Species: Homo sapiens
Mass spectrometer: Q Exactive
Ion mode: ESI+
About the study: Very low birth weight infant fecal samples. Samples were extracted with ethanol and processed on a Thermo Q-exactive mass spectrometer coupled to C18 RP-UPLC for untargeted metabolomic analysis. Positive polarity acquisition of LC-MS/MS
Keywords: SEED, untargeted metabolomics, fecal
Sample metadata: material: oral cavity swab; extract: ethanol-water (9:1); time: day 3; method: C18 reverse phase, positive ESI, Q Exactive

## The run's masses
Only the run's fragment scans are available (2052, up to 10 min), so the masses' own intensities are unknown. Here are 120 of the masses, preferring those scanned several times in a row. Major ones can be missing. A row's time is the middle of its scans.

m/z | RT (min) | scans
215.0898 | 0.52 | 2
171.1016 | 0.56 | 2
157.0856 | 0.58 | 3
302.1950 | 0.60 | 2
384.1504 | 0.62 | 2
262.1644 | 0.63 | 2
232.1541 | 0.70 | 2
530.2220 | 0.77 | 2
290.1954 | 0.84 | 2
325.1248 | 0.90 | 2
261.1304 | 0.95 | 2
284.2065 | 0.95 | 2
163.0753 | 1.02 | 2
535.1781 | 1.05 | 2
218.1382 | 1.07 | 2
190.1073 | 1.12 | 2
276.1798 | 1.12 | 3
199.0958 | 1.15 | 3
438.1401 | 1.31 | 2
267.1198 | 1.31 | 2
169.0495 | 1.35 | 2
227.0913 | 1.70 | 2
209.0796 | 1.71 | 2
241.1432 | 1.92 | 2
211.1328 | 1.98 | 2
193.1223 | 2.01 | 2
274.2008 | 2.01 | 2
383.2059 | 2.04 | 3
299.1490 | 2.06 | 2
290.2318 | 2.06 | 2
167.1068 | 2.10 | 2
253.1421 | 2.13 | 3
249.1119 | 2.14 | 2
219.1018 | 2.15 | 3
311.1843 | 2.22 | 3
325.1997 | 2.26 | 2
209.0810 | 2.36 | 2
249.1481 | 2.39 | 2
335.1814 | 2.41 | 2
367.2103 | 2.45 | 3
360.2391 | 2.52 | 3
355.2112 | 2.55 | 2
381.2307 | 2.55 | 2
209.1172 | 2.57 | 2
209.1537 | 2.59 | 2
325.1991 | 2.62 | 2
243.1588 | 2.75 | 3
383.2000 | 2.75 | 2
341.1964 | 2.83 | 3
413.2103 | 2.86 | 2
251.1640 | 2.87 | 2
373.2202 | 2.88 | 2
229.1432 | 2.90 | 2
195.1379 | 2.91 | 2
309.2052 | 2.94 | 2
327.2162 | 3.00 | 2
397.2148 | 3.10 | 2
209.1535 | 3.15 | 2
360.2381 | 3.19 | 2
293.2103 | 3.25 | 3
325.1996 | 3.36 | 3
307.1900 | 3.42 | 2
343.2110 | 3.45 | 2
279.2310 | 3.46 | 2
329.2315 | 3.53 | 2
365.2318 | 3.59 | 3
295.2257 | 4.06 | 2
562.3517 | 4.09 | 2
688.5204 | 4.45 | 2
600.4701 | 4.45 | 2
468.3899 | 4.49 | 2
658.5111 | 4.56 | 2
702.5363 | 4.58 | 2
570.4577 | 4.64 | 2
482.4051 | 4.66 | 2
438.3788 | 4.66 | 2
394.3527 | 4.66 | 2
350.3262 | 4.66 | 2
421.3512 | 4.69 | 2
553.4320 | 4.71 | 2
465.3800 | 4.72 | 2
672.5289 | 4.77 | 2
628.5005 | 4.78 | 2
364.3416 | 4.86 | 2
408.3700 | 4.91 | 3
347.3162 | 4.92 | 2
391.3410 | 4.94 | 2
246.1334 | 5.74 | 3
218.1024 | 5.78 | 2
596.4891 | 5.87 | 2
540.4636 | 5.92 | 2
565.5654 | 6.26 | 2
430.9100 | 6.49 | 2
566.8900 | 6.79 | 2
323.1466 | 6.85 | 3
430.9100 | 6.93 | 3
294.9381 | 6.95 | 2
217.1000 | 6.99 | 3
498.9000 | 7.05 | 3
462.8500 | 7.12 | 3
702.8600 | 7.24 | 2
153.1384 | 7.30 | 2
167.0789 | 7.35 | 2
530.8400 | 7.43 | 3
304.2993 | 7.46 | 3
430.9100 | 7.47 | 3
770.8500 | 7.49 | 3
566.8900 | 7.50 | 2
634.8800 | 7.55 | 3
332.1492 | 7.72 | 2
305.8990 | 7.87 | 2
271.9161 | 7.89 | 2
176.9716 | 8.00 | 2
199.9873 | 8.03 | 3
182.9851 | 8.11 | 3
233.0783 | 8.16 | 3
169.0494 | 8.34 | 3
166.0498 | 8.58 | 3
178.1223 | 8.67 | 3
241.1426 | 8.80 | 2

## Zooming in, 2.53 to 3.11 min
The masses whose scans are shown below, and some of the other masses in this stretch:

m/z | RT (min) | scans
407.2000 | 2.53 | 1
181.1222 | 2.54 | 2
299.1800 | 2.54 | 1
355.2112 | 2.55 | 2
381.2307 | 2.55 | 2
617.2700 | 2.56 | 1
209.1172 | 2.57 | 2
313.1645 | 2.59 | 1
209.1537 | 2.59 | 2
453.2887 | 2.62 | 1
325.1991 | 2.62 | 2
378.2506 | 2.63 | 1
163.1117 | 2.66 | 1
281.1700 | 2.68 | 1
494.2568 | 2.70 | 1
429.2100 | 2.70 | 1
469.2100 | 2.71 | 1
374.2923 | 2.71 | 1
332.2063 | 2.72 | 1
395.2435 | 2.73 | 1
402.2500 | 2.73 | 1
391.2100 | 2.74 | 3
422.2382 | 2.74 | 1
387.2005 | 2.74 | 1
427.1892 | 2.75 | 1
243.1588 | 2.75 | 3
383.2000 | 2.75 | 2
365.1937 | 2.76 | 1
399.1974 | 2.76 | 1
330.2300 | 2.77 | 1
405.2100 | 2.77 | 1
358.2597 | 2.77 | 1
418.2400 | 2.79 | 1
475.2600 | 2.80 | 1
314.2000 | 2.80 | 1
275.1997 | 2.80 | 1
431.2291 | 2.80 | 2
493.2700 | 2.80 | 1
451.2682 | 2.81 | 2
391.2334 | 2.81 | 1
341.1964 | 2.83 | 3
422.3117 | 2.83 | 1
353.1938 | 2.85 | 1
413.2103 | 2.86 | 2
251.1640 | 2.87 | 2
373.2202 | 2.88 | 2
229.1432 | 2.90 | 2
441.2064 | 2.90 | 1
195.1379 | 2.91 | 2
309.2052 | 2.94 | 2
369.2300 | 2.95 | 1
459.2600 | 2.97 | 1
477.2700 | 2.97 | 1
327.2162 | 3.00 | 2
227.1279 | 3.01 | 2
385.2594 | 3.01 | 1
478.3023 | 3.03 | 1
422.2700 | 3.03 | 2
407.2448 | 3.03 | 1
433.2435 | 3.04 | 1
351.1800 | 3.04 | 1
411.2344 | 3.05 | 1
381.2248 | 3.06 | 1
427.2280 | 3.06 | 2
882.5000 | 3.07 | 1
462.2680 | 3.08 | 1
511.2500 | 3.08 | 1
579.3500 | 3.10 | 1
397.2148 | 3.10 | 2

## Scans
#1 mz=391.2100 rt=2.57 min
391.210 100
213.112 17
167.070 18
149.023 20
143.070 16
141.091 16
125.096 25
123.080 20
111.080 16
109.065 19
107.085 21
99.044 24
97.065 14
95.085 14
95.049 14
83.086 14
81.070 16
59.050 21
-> C22H31O6+; most likely C22H30O6 as [M+H]+. No structure assigned. A better scan would help confirm this.
Peak formulas, by exact mass:
391.210 = C22H31O6+ precursor
213.112 = C11H17O4+ loss of C11H14O2
167.070 = C9H11O3+
149.023 = C8H5O3+
143.070 = C7H11O3+
141.091 = C8H13O2+
111.080 = C7H11O+
109.065 = C7H9O+
107.085 = C8H11+
99.044 = C5H7O2+
97.065 = C6H9O+
95.085 = C7H11+
95.049 = C6H7O+
83.086 = C6H11+
81.070 = C6H9+
59.050 = C3H7O+

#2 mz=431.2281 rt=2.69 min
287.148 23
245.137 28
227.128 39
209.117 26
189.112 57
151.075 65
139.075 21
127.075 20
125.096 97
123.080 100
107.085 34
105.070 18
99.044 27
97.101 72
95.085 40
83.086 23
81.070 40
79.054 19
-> Best ion formula, uncertain: C19H36NaO9+. This ion alone may not settle the call.
Peak formulas, by exact mass:
227.128 = C12H19O4+
209.117 = C12H17O3+
189.112 = C9H17O4+
151.075 = C9H11O2+
139.075 = C8H11O2+
127.075 = C7H11O2+
107.085 = C8H11+
105.070 = C8H9+
99.044 = C5H7O2+
97.101 = C7H13+
95.085 = C7H11+
83.086 = C6H11+
81.070 = C6H9+
79.054 = C6H7+

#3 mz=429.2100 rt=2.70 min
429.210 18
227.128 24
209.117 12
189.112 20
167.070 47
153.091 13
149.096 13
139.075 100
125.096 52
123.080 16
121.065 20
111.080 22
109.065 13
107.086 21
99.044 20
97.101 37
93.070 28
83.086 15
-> Composition C21H33O9+; not identified further. A better scan would help confirm this.
Peak formulas, by exact mass:
429.210 = C21H33O9+ precursor
227.128 = C12H19O4+
209.117 = C12H17O3+
189.112 = C9H17O4+
167.070 = C9H11O3+
153.091 = C9H13O2+
139.075 = C8H11O2+
121.065 = C8H9O+
111.080 = C7H11O+
109.065 = C7H9O+
107.086 = C8H11+
99.044 = C5H7O2+
97.101 = C7H13+
93.070 = C7H9+
83.086 = C6H11+

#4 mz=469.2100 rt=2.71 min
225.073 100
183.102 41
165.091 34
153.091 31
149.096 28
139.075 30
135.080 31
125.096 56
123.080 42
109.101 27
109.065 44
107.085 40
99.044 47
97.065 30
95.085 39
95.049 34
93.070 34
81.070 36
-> Small ions: 109.101 C8H13+, 107.085 C8H11+, 95.085 C7H11+, 93.070 C7H9+, 81.070 C6H9+.

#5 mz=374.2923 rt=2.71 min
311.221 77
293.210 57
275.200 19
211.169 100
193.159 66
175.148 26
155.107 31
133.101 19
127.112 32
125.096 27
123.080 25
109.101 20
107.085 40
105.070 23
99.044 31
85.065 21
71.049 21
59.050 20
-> C20H40NO5+; most likely C20H36O5 as [M+NH4]+. No structure assigned. A better scan would help confirm this.
Peak formulas, by exact mass:
311.221 = C18H31O4+
293.210 = C18H29O3+
275.200 = C18H27O2+
211.169 = C13H23O2+ loss of C7H17NO3
193.159 = C13H21O+
175.148 = C13H19+
155.107 = C9H15O2+
127.112 = C8H15O+
109.101 = C8H13+
107.085 = C8H11+
105.070 = C8H9+
99.044 = C5H7O2+
85.065 = C5H9O+
71.049 = C4H7O+
59.050 = C3H7O+

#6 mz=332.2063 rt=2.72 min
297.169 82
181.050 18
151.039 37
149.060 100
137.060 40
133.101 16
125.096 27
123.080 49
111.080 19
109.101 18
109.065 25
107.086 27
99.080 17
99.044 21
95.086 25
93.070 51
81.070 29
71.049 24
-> Formula candidates: C16H30NO6+ 0.60. Assuming C16H30NO6+: assigned product ions: 297.169 C16H25O5+, 181.050 C9H9O4+, 151.039 C8H7O3+, 149.060 C9H9O2+, 137.060 C8H9O2+, 111.080 C7H11O+, 109.101 C8H13+, 109.065 C7H9O+, 107.086 C8H11+, 99.080 C6H11O+, 99.044 C5H7O2+, 95.086 C7H11+, 93.070 C7H9+, 81.070 C6H9+, 71.049 C4H7O+. Mass differences fit H2O + NH3 to 297.169.

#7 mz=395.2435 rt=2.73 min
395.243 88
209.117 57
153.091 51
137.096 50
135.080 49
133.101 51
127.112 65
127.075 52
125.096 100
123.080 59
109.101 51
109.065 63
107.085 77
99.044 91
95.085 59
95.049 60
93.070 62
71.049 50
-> Best ion formula, uncertain: C22H35O6+.
Peak formulas, by exact mass:
395.243 = C22H35O6+ precursor
209.117 = C12H17O3+ loss of C10H18O3
153.091 = C9H13O2+
137.096 = C9H13O+
127.112 = C8H15O+
127.075 = C7H11O2+
109.101 = C8H13+
109.065 = C7H9O+
107.085 = C8H11+
99.044 = C5H7O2+
95.085 = C7H11+
95.049 = C6H7O+
93.070 = C7H9+
71.049 = C4H7O+

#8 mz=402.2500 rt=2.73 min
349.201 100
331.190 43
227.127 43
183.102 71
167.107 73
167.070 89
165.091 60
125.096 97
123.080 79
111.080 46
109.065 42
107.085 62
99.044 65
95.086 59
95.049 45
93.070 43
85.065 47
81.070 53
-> Best ion formula, uncertain: C20H36NO7+.
Peak formulas, by exact mass:
349.201 = C20H29O5+ loss of 2 H2O + NH3
331.190 = C20H27O4+
227.127 = C12H19O4+ loss of C8H17NO3
183.102 = C10H15O3+
167.107 = C10H15O2+
167.070 = C9H11O3+
165.091 = C10H13O2+
111.080 = C7H11O+
109.065 = C7H9O+
107.085 = C8H11+
99.044 = C5H7O2+
95.086 = C7H11+
95.049 = C6H7O+
93.070 = C7H9+
85.065 = C5H9O+
81.070 = C6H9+

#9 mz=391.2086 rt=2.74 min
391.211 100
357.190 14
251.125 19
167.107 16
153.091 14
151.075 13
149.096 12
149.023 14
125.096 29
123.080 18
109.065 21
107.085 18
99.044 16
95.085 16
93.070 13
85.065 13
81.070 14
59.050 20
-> Best ion formula, uncertain: C20H32NaO6+.
Peak formulas, by exact mass:
391.211 = C20H32NaO6+ precursor
251.125 = C12H20NaO4+ loss of C8H12O2
167.107 = C10H15O2+
153.091 = C9H13O2+
151.075 = C9H11O2+
149.023 = C8H5O3+
109.065 = C7H9O+
107.085 = C8H11+
99.044 = C5H7O2+
95.085 = C7H11+
93.070 = C7H9+
85.065 = C5H9O+
81.070 = C6H9+
59.050 = C3H7O+

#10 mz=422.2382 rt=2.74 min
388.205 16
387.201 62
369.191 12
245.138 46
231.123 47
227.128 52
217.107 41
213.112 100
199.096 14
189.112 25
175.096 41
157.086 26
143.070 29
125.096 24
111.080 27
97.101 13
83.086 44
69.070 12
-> Best ion formula, uncertain: C19H36NO9+.
Peak formulas, by exact mass:
387.201 = C19H31O8+ loss of H2O + NH3
369.191 = C19H29O7+ loss of 2 H2O + NH3
245.138 = C12H21O5+ loss of C7H15NO4
231.123 = C11H19O5+ loss of C8H17NO4
227.128 = C12H19O4+ loss of C7H17NO5
217.107 = C10H17O5+
213.112 = C11H17O4+
199.096 = C10H15O4+
189.112 = C9H17O4+
175.096 = C8H15O4+
157.086 = C8H13O3+
143.070 = C7H11O3+
111.080 = C7H11O+
97.101 = C7H13+
83.086 = C6H11+
69.070 = C5H9+

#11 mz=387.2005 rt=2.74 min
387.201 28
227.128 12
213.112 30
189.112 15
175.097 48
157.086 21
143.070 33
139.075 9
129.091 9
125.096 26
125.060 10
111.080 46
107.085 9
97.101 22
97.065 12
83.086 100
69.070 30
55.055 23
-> Best ion formula, uncertain: C19H31O8+.
Peak formulas, by exact mass:
387.201 = C19H31O8+ precursor
227.128 = C12H19O4+ loss of C7H12O4
213.112 = C11H17O4+ loss of C8H14O4
189.112 = C9H17O4+ loss of C10H14O4
175.097 = C8H15O4+
157.086 = C8H13O3+
143.070 = C7H11O3+
139.075 = C8H11O2+
129.091 = C7H13O2+
125.060 = C7H9O2+
111.080 = C7H11O+
107.085 = C8H11+
97.101 = C7H13+
97.065 = C6H9O+
83.086 = C6H11+
69.070 = C5H9+
55.055 = C4H7+

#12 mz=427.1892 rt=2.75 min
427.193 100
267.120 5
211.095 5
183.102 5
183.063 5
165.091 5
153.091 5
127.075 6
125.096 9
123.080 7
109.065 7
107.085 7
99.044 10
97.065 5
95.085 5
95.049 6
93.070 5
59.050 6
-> Best ion formula, uncertain: C19H32NaO9+.
Peak formulas, by exact mass:
427.193 = C19H32NaO9+ precursor
267.120 = C12H20NaO5+ loss of C7H12O4
183.102 = C10H15O3+
183.063 = C7H12NaO4+
165.091 = C10H13O2+
153.091 = C9H13O2+
127.075 = C7H11O2+
109.065 = C7H9O+
107.085 = C8H11+
99.044 = C5H7O2+
97.065 = C6H9O+
95.085 = C7H11+
95.049 = C6H7O+
93.070 = C7H9+
59.050 = C3H7O+

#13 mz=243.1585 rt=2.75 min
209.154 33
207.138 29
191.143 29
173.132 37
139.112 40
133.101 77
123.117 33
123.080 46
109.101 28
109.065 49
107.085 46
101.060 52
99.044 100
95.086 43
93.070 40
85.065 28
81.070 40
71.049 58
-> C13H23O4+; most likely C13H22O4 as [M+H]+. No structure assigned.
Peak formulas, by exact mass:
207.138 = C13H19O2+ loss of 2 H2O
139.112 = C9H15O+ loss of C4H8O3
123.117 = C9H15+ loss of C4H8O4
109.101 = C8H13+ loss of C5H10O4
109.065 = C7H9O+ loss of C6H14O3
107.085 = C8H11+ loss of C5H12O4
101.060 = C5H9O2+ loss of C8H14O2
99.044 = C5H7O2+ loss of C8H16O2
95.086 = C7H11+ loss of C6H12O4
93.070 = C7H9+ loss of C6H14O4
85.065 = C5H9O+ loss of C8H14O3
81.070 = C6H9+ loss of C7H14O4
71.049 = C4H7O+ loss of C9H16O3

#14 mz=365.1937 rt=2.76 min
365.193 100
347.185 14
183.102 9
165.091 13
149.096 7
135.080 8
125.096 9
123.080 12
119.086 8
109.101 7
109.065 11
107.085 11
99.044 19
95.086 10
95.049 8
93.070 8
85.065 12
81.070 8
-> Composition C20H29O6+; not identified further.
Peak formulas, by exact mass:
365.193 = C20H29O6+ precursor
347.185 = C20H27O5+ loss of H2O
183.102 = C10H15O3+ loss of C10H14O3
165.091 = C10H13O2+
119.086 = C9H11+
109.101 = C8H13+
109.065 = C7H9O+
107.085 = C8H11+
99.044 = C5H7O2+
95.086 = C7H11+
95.049 = C6H7O+
93.070 = C7H9+
85.065 = C5H9O+
81.070 = C6H9+

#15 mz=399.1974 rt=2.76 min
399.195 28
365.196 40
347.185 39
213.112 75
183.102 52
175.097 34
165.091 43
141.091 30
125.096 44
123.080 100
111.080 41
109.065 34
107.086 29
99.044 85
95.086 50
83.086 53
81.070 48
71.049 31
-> Best ion formula, uncertain: C18H32NaO8+. This ion alone may not settle the call.
Peak formulas, by exact mass:
399.195 = C18H32NaO8+ precursor
213.112 = C11H17O4+ loss of C7H15NaO4
183.102 = C10H15O3+
175.097 = C8H15O4+
165.091 = C10H13O2+
141.091 = C8H13O2+
111.080 = C7H11O+
109.065 = C7H9O+
107.086 = C8H11+
99.044 = C5H7O2+
95.086 = C7H11+
83.086 = C6H11+
81.070 = C6H9+
71.049 = C4H7O+

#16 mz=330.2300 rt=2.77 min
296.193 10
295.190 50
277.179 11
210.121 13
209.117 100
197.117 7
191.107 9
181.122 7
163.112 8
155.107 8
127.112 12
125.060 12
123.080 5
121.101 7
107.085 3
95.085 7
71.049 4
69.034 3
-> C17H32NO5+; most likely C17H28O5 as [M+NH4]+. No structure assigned. Some main peaks are unassigned, so the spectrum may be mixed.

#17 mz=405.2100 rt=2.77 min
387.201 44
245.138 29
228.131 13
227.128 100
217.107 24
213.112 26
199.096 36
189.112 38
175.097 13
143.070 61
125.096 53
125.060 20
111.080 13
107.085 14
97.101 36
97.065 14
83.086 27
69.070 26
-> Best ion formula, uncertain: C19H33O9+.
Peak formulas, by exact mass:
387.201 = C19H31O8+ loss of H2O
245.138 = C12H21O5+ loss of C7H12O4
227.128 = C12H19O4+ loss of C7H14O5
217.107 = C10H17O5+ loss of C9H16O4
213.112 = C11H17O4+ loss of C8H16O5
199.096 = C10H15O4+
189.112 = C9H17O4+
175.097 = C8H15O4+
143.070 = C7H11O3+
125.060 = C7H9O2+
111.080 = C7H11O+
107.085 = C8H11+
97.101 = C7H13+
97.065 = C6H9O+
83.086 = C6H11+
69.070 = C5H9+

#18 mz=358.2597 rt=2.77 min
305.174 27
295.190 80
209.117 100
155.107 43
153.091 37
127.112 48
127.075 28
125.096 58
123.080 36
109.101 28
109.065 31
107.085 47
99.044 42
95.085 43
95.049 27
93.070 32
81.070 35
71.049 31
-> Best ion formula, uncertain: C19H36NO5+.
Peak formulas, by exact mass:
295.190 = C17H27O4+
155.107 = C9H15O2+
153.091 = C9H13O2+
127.112 = C8H15O+
127.075 = C7H11O2+
109.101 = C8H13+
109.065 = C7H9O+
107.085 = C8H11+
99.044 = C5H7O2+
95.085 = C7H11+
95.049 = C6H7O+
93.070 = C7H9+
81.070 = C6H9+
71.049 = C4H7O+

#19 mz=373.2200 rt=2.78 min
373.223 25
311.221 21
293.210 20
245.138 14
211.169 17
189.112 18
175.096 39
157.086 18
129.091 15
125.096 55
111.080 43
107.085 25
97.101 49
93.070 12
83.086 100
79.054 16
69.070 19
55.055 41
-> C19H33O7+; most likely C19H32O7 as [M+H]+. No structure assigned.
Peak formulas, by exact mass:
373.223 = C19H33O7+ precursor
311.221 = C18H31O4+ loss of CH2O3
293.210 = C18H29O3+ loss of CH4O4
245.138 = C12H21O5+ loss of C7H12O2
211.169 = C13H23O2+ loss of C6H10O5
189.112 = C9H17O4+ loss of C10H16O3
175.096 = C8H15O4+ loss of C11H18O3
157.086 = C8H13O3+
129.091 = C7H13O2+
111.080 = C7H11O+
107.085 = C8H11+
97.101 = C7H13+
93.070 = C7H9+
83.086 = C6H11+
79.054 = C6H7+
69.070 = C5H9+
55.055 = C4H7+

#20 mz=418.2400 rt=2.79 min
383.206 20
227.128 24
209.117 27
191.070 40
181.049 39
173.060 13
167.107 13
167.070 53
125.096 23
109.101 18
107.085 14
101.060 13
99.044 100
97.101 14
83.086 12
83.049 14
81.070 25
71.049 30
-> C20H36NO8+; most likely C20H32O8 as [M+NH4]+. No structure assigned.
Peak formulas, by exact mass:
383.206 = C20H31O7+ loss of H2O + NH3
227.128 = C12H19O4+ loss of C8H17NO4
209.117 = C12H17O3+
191.070 = C11H11O3+
181.049 = C9H9O4+
173.060 = C11H9O2+
167.107 = C10H15O2+
167.070 = C9H11O3+
109.101 = C8H13+
107.085 = C8H11+
101.060 = C5H9O2+
99.044 = C5H7O2+
97.101 = C7H13+
83.086 = C6H11+
83.049 = C5H7O+
81.070 = C6H9+
71.049 = C4H7O+

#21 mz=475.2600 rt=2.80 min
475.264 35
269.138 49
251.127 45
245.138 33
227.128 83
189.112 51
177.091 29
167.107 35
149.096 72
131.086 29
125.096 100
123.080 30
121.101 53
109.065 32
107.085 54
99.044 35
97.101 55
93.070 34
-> Formula candidates: C27H40O5P+ 0.11. Small ions: 131.086 C10H11+, 107.085 C8H11+, 97.101 C7H13+, 93.070 C7H9+.

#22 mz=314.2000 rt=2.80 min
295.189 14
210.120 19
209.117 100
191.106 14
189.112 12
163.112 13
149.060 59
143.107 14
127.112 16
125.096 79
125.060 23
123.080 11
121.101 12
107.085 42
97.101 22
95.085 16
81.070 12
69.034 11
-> Small ions: 107.085 C8H11+, 97.101 C7H13+, 95.085 C7H11+, 81.070 C6H9+.

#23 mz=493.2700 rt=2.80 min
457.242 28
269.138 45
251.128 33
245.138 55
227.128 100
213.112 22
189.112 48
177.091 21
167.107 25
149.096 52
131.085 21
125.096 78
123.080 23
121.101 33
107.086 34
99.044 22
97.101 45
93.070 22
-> Formula candidates: C29H37N2O5+ 0.37. Small ions: 131.085 C10H11+, 107.086 C8H11+, 97.101 C7H13+, 93.070 C7H9+.

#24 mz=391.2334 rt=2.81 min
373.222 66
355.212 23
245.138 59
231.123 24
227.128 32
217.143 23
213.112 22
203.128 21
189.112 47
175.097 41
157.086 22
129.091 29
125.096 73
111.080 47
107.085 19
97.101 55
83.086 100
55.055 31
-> Best ion formula, uncertain: C19H35O8+.
Peak formulas, by exact mass:
373.222 = C19H33O7+ loss of H2O
355.212 = C19H31O6+ loss of 2 H2O
245.138 = C12H21O5+ loss of C7H14O3
231.123 = C11H19O5+ loss of C8H16O3
227.128 = C12H19O4+ loss of C7H16O4
217.143 = C11H21O4+ loss of C8H14O4
213.112 = C11H17O4+ loss of C8H18O4
203.128 = C10H19O4+ loss of C9H16O4
189.112 = C9H17O4+
175.097 = C8H15O4+
157.086 = C8H13O3+
129.091 = C7H13O2+
111.080 = C7H11O+
107.085 = C8H11+
97.101 = C7H13+
83.086 = C6H11+
55.055 = C4H7+

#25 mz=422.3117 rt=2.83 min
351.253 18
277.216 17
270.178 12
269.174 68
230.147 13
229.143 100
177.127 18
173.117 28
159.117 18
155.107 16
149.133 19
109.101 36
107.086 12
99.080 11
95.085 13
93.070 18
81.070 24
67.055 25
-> Probably MG 18:1;O3, C21H40O7, as [M+NH4]+.
Peak formulas, by exact mass:
351.253 = C21H35O4+
277.216 = C18H29O2+
229.143 = C12H21O4+
177.127 = C12H17O+
173.117 = C9H17O3+
159.117 = C12H15+
155.107 = C9H15O2+
149.133 = C11H17+
109.101 = C8H13+
107.086 = C8H11+
99.080 = C6H11O+
95.085 = C7H11+
93.070 = C7H9+
81.070 = C6H9+
67.055 = C5H7+

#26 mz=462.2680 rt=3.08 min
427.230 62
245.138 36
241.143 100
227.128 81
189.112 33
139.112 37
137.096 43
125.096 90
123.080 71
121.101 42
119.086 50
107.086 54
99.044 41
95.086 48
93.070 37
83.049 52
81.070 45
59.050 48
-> C22H40NO9+; most likely C22H36O9 as [M+NH4]+. No structure assigned.
Peak formulas, by exact mass:
427.230 = C22H35O8+ loss of H2O + NH3
245.138 = C12H21O5+
241.143 = C13H21O4+
227.128 = C12H19O4+
189.112 = C9H17O4+
139.112 = C9H15O+
137.096 = C9H13O+
119.086 = C9H11+
107.086 = C8H11+
99.044 = C5H7O2+
95.086 = C7H11+
93.070 = C7H9+
83.049 = C5H7O+
81.070 = C6H9+
59.050 = C3H7O+

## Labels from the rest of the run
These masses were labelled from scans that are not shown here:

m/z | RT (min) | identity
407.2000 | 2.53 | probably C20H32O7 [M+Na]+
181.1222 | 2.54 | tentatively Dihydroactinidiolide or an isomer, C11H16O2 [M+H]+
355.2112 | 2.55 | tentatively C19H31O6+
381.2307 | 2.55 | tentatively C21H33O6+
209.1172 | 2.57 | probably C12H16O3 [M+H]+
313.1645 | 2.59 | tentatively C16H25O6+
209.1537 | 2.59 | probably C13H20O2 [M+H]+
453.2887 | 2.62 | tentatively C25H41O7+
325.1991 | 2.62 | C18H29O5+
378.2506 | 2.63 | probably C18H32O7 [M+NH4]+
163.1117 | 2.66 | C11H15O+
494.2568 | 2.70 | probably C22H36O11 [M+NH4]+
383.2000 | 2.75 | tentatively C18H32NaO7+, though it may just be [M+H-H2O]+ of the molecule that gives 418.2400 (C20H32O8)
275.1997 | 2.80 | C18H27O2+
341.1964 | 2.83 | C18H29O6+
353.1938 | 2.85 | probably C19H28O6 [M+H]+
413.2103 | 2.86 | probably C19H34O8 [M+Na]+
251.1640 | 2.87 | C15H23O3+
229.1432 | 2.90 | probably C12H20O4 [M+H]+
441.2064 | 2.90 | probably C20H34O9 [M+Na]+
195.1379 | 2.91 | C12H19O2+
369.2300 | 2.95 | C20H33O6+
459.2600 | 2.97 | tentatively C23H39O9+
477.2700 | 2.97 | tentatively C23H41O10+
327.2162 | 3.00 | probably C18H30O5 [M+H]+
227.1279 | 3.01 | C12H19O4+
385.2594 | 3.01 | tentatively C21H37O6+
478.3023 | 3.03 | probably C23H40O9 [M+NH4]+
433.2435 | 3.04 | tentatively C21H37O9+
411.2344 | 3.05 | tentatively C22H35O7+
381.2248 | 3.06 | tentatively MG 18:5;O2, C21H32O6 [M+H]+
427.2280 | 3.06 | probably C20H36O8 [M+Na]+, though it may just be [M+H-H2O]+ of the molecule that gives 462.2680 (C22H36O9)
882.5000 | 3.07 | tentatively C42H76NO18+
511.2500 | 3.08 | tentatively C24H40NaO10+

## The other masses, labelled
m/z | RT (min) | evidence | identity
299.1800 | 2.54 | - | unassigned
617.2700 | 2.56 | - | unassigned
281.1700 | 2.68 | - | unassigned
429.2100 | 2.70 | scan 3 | probably C21H33O9+
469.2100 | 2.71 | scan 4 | unassigned
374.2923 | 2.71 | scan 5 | probably C20H36O5 [M+NH4]+
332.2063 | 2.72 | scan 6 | unassigned
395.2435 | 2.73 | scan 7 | tentatively C22H35O6+
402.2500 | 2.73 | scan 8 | tentatively C20H36NO7+
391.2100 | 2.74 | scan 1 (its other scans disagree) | probably C22H30O6 [M+H]+
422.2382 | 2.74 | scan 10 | tentatively C19H36NO9+
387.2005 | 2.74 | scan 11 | tentatively C19H31O8+
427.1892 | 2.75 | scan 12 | tentatively C19H32NaO9+
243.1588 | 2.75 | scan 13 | probably C13H22O4 [M+H]+
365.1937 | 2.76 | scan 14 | C20H29O6+
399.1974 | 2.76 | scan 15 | tentatively C18H32NaO8+
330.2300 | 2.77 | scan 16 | probably C17H28O5 [M+NH4]+ (the spectrum may be mixed)
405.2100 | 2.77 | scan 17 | tentatively C19H33O9+
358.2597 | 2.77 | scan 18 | tentatively C19H36NO5+
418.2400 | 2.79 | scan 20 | probably C20H32O8 [M+NH4]+
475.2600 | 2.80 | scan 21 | unassigned
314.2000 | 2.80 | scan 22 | unassigned
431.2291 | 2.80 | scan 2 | tentatively C19H36NaO9+
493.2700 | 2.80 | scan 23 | unassigned
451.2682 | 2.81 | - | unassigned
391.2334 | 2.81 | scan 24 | tentatively C19H35O8+
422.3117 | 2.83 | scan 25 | likely MG 18:1;O3, C21H40O7 [M+NH4]+
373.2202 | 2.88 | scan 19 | probably C19H32O7 [M+H]+
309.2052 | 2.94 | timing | probably [M+H-H2O]+ of the molecule that gives 327.2162 (C18H30O5)
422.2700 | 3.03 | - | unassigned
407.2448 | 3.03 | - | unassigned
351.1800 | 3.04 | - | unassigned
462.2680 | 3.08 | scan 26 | probably C22H36O9 [M+NH4]+
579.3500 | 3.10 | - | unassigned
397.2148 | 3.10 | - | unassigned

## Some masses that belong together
- At 3.00 min, 2 masses probably come from one molecule, C18H30O5: 327.2162 [M+H]+ and 309.2052 [M+H-H2O]+.